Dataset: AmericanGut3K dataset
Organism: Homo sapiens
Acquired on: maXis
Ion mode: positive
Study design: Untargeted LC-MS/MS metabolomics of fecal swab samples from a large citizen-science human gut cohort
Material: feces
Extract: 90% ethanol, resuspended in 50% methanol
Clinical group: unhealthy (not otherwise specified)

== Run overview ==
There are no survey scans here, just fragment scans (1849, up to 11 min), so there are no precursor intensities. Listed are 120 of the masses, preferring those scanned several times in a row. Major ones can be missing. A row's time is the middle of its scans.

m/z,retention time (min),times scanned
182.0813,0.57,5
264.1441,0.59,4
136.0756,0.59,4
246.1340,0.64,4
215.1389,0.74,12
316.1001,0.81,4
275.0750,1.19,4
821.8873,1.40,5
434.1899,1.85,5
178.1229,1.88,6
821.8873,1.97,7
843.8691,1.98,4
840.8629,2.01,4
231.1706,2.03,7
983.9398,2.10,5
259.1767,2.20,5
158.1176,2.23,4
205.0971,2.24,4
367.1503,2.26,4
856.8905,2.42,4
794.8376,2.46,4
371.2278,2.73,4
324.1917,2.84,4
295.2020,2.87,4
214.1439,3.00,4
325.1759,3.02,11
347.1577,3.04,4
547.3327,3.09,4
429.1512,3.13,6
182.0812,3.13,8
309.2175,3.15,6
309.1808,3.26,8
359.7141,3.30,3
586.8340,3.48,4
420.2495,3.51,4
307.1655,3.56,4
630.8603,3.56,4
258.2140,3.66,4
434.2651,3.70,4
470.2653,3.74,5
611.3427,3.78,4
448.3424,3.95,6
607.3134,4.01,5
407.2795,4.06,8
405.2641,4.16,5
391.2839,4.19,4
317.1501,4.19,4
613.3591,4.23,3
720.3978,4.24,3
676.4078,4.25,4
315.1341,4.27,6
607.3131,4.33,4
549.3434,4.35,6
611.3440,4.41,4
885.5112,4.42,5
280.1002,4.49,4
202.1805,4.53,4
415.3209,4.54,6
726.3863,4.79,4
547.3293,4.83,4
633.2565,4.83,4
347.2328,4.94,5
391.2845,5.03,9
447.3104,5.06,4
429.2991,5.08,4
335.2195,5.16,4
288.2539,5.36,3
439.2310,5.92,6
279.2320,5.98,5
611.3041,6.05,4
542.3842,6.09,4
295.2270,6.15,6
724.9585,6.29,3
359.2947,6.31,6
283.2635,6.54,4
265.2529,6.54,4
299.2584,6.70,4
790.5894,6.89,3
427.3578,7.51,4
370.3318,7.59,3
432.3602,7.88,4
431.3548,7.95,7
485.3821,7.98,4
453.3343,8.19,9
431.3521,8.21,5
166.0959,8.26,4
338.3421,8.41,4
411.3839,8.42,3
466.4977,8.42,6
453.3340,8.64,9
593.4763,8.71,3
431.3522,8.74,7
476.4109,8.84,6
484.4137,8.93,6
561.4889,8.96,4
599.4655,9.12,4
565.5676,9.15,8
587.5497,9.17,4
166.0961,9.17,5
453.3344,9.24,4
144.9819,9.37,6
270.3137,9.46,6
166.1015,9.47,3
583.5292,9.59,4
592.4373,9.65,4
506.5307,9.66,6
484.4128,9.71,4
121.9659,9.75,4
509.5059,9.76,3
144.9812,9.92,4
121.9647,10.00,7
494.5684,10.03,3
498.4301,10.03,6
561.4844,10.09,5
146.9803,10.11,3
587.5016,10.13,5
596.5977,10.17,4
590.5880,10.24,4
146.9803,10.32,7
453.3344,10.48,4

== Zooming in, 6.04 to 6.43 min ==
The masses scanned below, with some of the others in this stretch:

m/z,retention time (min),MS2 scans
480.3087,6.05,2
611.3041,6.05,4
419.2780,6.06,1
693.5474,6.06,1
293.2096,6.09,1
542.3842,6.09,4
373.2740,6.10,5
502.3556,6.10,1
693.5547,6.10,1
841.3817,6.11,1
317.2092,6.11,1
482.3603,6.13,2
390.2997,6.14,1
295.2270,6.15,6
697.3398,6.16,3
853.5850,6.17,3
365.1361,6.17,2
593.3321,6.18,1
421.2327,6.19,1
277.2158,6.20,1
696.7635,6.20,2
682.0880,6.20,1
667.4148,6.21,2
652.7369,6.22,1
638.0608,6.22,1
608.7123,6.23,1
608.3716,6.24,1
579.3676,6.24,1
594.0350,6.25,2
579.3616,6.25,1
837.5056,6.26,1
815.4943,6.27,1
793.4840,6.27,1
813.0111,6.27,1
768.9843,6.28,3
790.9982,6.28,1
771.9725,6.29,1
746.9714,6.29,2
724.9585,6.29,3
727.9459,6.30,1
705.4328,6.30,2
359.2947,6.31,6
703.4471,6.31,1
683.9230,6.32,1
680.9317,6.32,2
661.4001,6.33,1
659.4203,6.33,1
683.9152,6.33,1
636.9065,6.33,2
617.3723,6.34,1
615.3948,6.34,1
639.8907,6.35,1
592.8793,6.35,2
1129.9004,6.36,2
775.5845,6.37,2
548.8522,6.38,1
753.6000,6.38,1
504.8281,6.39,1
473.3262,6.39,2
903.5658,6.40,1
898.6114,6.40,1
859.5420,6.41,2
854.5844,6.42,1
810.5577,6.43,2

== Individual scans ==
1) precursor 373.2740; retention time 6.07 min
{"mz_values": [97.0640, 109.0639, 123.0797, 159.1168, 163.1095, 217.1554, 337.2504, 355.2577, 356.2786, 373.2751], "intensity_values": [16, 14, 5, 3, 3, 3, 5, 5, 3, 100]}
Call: Composition C24H37O3+; not identified further. Likely class: Steroids and steroid derivatives.
Chance of each structure for C24H36O3 [M+H]+: CCCCCOC1CC2C(CCC3=CC(=O)CCC32C)C2CCC(=O)C12C (0.05); CCCCCOCC12CCC3C(CCC4=CC(=O)CCC43C)C1CCC2=O (0.04); CC(=O)OCC(C)C1CCC2C3CCC4=CC(=O)CCC4(C)C3CCC12C (0.04); other (0.87)
Assigned peaks: m/z 97.0640 C6H9O+; m/z 109.0639 C7H9O+; m/z 123.0797 C8H11O+; m/z 159.1168 C12H15+; m/z 337.2504 C24H33O+; m/z 373.2751 precursor

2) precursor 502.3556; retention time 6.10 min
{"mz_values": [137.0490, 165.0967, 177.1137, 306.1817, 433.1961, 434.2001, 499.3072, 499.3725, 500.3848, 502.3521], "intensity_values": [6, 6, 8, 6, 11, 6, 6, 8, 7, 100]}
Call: Best ion formula, uncertain: C30H48NO5+. A better scan would help confirm this.

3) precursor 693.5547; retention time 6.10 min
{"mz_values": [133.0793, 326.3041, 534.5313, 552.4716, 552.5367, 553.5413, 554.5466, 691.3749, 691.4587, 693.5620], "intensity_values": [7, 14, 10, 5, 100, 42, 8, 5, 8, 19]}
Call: Likely the lipid PE-Cer 35:0;O3 (C37H77N2O7P, [M+H]+).
Assigned peaks: m/z 326.3041 C20H40NO2+; m/z 552.4716 C30H67NO5P+

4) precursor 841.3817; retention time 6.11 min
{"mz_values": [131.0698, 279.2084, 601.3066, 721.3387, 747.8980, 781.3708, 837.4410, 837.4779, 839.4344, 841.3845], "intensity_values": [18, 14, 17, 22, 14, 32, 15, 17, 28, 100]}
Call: Best ion formula, uncertain: C41H54N8NaO10+. A better scan would help confirm this.
Assigned peaks: m/z 131.0698 C6H11O3+; m/z 841.3845 precursor

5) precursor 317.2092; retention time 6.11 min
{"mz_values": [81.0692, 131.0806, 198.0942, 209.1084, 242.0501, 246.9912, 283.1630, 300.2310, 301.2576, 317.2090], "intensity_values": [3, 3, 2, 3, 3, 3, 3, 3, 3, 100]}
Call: Best ion formula, uncertain: C20H29O3+. A better scan would help confirm this.

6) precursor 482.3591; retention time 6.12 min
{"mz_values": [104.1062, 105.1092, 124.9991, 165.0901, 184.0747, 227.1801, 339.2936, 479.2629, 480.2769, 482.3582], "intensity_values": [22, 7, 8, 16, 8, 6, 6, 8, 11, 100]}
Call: Composition C24H53NO6P+; not identified further. A better scan would help confirm this.

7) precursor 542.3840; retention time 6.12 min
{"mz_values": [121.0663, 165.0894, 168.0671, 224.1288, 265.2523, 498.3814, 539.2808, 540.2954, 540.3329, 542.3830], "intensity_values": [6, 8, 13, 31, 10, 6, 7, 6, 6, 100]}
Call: Best ion formula, uncertain: C33H52NO5+. A better scan would help confirm this.

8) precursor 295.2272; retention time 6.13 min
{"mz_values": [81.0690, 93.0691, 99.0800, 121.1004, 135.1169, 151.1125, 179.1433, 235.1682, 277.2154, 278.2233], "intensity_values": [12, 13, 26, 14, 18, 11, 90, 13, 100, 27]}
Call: C18H30O3, [M+H]+: FA 18:3;O or an isomer (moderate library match). (fatty acid).
Assigned peaks: m/z 81.0690 C6H9+; m/z 93.0691 C7H9+; m/z 99.0800 C6H11O+; m/z 121.1004 C9H13+; m/z 135.1169 C10H15+; m/z 179.1433 C12H19O+; m/z 235.1682 C15H23O2+; m/z 277.2154 C18H29O2+

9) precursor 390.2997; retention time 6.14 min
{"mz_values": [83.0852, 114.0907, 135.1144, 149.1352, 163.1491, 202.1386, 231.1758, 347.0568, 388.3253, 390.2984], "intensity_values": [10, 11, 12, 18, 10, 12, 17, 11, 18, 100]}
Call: Best ion formula, uncertain: C24H40NO3+.

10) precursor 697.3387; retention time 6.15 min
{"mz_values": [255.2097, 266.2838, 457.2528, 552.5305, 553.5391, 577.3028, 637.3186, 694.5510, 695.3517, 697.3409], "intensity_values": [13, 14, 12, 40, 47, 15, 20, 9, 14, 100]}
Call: Best ion formula, uncertain: C33H54NaO14+. A better scan would help confirm this.

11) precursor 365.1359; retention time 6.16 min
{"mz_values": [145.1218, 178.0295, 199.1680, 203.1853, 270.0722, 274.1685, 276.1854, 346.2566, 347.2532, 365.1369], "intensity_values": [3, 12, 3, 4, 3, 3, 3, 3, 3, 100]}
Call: Best ion formula, uncertain: C20H22NaO5+. This ion alone may not settle the call.

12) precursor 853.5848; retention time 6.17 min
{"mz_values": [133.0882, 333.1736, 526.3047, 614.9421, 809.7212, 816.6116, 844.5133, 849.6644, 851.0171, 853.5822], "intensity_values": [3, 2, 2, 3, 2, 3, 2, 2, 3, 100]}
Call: Best ion formula, uncertain: C42H86NaO15+. This ion alone may not settle the call.

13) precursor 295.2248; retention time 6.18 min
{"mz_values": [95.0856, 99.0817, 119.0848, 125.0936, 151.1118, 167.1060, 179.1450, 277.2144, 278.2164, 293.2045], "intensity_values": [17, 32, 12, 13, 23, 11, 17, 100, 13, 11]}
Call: Neutral losses: H2O to 277.2144. Low-mass fragments fit 119.0848 C9H11+, 95.0856 C7H11+.

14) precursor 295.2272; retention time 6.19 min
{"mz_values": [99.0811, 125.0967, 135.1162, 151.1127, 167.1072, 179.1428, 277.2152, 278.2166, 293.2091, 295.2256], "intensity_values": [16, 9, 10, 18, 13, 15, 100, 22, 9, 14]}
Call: Composition C18H31O3+; not identified further.
Assigned peaks: m/z 99.0811 C6H11O+; m/z 125.0967 C8H13O+; m/z 135.1162 C10H15+; m/z 167.1072 C10H15O2+; m/z 179.1428 C12H19O+; m/z 277.2152 C18H29O2+; m/z 295.2256 precursor

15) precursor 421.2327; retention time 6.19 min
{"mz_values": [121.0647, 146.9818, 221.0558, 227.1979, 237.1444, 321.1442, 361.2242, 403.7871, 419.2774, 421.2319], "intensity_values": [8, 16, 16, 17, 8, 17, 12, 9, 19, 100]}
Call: Best ion formula, uncertain: C18H39NaO7P+.

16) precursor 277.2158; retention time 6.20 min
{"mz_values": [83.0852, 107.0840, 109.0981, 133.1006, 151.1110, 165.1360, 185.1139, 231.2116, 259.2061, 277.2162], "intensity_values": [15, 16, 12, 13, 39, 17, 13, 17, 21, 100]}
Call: Composition C18H29O2+; not identified further.

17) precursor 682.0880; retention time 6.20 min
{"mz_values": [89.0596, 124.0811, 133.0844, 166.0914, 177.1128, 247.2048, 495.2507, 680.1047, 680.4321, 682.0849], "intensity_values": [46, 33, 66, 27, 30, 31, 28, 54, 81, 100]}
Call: Low-mass fragments fit 89.0596 C4H9O2+. Commonly read as 89.0596 (polyethylene glycol unit), though other structures fit.

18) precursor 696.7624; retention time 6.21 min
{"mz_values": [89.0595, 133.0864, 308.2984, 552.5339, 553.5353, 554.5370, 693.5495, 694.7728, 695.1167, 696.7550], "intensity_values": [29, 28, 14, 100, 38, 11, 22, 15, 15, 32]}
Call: Low-mass fragments fit 133.0864 C6H13O3+, 89.0595 C4H9O2+. Commonly read as 133.0864 (polyethylene glycol unit), 89.0595 (polyethylene glycol unit), though other structures fit.

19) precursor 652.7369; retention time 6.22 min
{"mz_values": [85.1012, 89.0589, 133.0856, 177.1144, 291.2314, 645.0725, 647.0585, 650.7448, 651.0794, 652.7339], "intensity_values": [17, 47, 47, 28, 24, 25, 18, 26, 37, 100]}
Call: Low-mass fragments fit 133.0856 C6H13O3+, 89.0589 C4H9O2+, 85.1012 C6H13+. Commonly read as 133.0856 (polyethylene glycol unit), 89.0589 (polyethylene glycol unit), though other structures fit.

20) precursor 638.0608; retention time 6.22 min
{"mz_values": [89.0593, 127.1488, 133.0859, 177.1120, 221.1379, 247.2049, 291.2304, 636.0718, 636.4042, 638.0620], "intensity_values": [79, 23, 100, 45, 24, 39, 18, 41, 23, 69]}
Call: Low-mass fragments fit 133.0859 C6H13O3+, 89.0593 C4H9O2+. Commonly read as 133.0859 (polyethylene glycol unit), 89.0593 (polyethylene glycol unit), though other structures fit.

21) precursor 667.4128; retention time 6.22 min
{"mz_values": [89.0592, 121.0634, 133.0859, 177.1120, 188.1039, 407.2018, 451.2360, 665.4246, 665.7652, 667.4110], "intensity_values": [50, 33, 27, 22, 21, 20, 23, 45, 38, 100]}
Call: Low-mass fragments fit 133.0859 C6H13O3+, 89.0592 C4H9O2+. Commonly read as 133.0859 (polyethylene glycol unit), 89.0592 (polyethylene glycol unit), though other structures fit.

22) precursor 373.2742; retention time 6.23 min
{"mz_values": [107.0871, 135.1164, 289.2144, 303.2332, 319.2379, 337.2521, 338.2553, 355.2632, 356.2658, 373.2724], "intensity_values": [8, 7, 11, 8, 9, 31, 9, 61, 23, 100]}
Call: Composition C24H37O3+; not identified further.
Assigned peaks: m/z 135.1164 C10H15+; m/z 289.2144 C19H29O2+; m/z 337.2521 C24H33O+; m/z 355.2632 C24H35O2+; m/z 373.2724 precursor

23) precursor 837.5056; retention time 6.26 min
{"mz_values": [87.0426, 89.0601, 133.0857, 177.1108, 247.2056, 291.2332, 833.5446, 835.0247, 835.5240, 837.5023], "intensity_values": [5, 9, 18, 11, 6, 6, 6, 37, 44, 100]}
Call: Low-mass fragments fit 133.0857 C6H13O3+, 89.0601 C4H9O2+. Commonly read as 133.0857 (polyethylene glycol unit), 89.0601 (polyethylene glycol unit), though other structures fit.

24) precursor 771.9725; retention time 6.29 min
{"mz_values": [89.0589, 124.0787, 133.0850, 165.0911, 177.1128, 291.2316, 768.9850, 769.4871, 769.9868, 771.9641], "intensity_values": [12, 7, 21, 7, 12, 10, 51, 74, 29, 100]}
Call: Low-mass fragments fit 165.0911 C10H13O2+, 89.0589 C4H9O2+. Commonly read as 89.0589 (polyethylene glycol unit), though other structures fit.

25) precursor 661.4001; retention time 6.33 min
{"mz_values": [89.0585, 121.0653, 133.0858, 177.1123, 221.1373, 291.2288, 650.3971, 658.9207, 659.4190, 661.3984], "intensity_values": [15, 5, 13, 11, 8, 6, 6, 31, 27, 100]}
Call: Best ion formula, uncertain: C30H61O15+.

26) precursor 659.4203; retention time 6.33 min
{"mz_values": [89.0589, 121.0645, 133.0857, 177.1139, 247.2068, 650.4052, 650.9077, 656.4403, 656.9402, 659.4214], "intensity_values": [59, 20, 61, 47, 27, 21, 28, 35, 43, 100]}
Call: Low-mass fragments fit 133.0857 C6H13O3+, 121.0645 C8H9O+, 89.0589 C4H9O2+. Commonly read as 133.0857 (polyethylene glycol unit), 89.0589 (polyethylene glycol unit), though other structures fit.

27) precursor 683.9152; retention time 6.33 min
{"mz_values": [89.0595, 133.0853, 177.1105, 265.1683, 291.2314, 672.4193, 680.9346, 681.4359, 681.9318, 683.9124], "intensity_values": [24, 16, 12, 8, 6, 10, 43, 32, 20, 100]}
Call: Low-mass fragments fit 89.0595 C4H9O2+. Commonly read as 89.0595 (polyethylene glycol unit), though other structures fit.

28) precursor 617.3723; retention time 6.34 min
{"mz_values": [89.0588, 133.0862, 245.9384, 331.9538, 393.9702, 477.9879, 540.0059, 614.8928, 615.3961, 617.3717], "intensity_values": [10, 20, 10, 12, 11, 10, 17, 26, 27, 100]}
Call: Low-mass fragments fit 133.0862 C6H13O3+, 89.0588 C4H9O2+. Commonly read as 133.0862 (polyethylene glycol unit), 89.0588 (polyethylene glycol unit), though other structures fit.

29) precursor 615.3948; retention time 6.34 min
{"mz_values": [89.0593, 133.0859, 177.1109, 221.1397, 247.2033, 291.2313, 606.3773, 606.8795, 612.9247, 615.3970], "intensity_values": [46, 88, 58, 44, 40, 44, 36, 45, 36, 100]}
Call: Best ion formula, uncertain: C29H59O13+. A better scan would help confirm this.

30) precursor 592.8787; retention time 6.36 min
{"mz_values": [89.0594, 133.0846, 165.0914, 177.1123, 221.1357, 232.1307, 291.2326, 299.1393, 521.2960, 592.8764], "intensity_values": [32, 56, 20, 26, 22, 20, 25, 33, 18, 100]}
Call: Low-mass fragments fit 165.0914 C10H13O2+, 89.0594 C4H9O2+. Commonly read as 89.0594 (polyethylene glycol unit), though other structures fit.

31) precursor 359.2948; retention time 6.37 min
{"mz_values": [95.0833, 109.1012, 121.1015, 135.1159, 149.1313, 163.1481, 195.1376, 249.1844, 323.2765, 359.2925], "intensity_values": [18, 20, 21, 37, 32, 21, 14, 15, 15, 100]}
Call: Composition C24H39O2+; not identified further. Likely class: Steroids and steroid derivatives.
Assigned peaks: m/z 109.1012 C8H13+; m/z 121.1015 C9H13+; m/z 135.1159 C10H15+; m/z 149.1313 C11H17+; m/z 163.1481 C12H19+; m/z 195.1376 C12H19O2+; m/z 249.1844 C16H25O2+; m/z 359.2925 precursor

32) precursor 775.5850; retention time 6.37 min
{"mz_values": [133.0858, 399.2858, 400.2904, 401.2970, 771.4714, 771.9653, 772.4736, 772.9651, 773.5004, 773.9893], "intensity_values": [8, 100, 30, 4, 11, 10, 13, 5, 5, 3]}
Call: Composition C48H80NaO6+; not identified further.
Assigned peaks: m/z 399.2858 C24H40NaO3+

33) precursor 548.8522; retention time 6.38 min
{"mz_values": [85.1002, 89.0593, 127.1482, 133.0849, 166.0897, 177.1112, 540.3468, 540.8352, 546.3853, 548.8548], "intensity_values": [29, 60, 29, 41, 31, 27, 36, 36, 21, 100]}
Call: Low-mass fragments fit 127.1482 C9H19+, 89.0593 C4H9O2+, 85.1002 C6H13+. Commonly read as 89.0593 (polyethylene glycol unit), though other structures fit.

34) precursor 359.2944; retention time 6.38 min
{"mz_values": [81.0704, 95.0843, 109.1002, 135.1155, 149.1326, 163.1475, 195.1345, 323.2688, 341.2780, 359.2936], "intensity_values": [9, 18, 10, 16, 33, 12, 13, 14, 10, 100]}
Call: Composition C24H39O2+; not identified further.

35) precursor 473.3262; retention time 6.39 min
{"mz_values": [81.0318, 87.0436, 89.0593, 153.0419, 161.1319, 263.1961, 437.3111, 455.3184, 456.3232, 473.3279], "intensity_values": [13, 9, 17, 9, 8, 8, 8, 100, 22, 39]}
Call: Composition C29H45O5+; not identified further.

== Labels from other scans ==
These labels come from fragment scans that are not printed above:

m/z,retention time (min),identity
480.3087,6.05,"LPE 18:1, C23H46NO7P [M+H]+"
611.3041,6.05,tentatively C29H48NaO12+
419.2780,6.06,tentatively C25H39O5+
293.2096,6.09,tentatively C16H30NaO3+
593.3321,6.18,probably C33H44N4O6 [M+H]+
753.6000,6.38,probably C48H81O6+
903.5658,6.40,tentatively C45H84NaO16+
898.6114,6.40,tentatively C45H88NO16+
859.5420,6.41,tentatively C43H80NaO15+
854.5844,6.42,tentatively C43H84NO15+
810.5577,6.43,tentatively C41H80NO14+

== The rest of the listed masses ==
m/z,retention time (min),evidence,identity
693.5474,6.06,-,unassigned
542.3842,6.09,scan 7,tentatively C33H52NO5+
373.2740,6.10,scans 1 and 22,C24H37O3+
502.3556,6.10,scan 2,tentatively C30H48NO5+
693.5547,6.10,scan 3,"likely PE-Cer 35:0;O3, C37H77N2O7P [M+H]+"
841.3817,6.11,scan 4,tentatively C41H54N8NaO10+
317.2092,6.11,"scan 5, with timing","tentatively C20H29O3+, though it may just be [M+Na]+ of the molecule that gives 295.2270 (tentatively FA 18:3;O or an isomer)"
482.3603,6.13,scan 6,probably C24H53NO6P+
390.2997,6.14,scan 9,tentatively C24H40NO3+
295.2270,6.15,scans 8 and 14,"tentatively FA 18:3;O or an isomer, C18H30O3 [M+H]+"
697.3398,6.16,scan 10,tentatively C33H54NaO14+
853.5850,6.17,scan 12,tentatively C42H86NaO15+
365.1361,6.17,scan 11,tentatively C20H22NaO5+
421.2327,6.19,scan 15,tentatively C18H39NaO7P+
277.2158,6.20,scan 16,probably C18H29O2+
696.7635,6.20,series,"probably a PEG-type polymer or detergent, in a series with steps of C2H4O"
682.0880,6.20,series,"probably a PEG-type polymer or detergent, in a series with steps of C2H4O"
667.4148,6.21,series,"probably a PEG-type polymer or detergent, in a series with steps of C2H4O"
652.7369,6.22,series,"probably a PEG-type polymer or detergent, in a series with steps of C2H4O"
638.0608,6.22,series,"probably a PEG-type polymer or detergent, in a series with steps of C2H4O"
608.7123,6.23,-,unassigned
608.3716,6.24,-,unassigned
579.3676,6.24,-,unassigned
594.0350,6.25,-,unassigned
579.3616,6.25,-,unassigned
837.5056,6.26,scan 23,unassigned
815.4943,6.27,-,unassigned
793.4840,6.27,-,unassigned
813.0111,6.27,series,"probably a PEG-type polymer or detergent, in a series with steps of C2H4O"
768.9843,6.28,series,"probably a PEG-type polymer or detergent, in a series with steps of C2H4O"
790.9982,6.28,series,"probably a PEG-type polymer or detergent, in a series with steps of C2H4O"
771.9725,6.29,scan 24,unassigned
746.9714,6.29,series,"probably a PEG-type polymer or detergent, in a series with steps of C2H4O"
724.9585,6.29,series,"probably a PEG-type polymer or detergent, in a series with steps of C2H4O"
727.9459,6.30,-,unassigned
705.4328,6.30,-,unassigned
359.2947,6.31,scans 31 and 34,C24H39O2+
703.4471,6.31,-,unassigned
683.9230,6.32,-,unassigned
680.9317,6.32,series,"probably a PEG-type polymer or detergent, in a series with steps of C2H4O"
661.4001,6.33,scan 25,tentatively C30H61O15+
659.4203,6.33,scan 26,unassigned
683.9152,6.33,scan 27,unassigned
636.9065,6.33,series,"probably a PEG-type polymer or detergent, in a series with steps of C2H4O"
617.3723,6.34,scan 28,unassigned
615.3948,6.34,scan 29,tentatively C29H59O13+
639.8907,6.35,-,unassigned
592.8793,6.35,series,"probably a PEG-type polymer or detergent, in a series with steps of C2H4O"
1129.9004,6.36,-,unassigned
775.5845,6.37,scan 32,C48H80NaO6+
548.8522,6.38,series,"probably a PEG-type polymer or detergent, in a series with steps of C2H4O"
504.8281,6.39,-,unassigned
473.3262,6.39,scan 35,probably C29H45O5+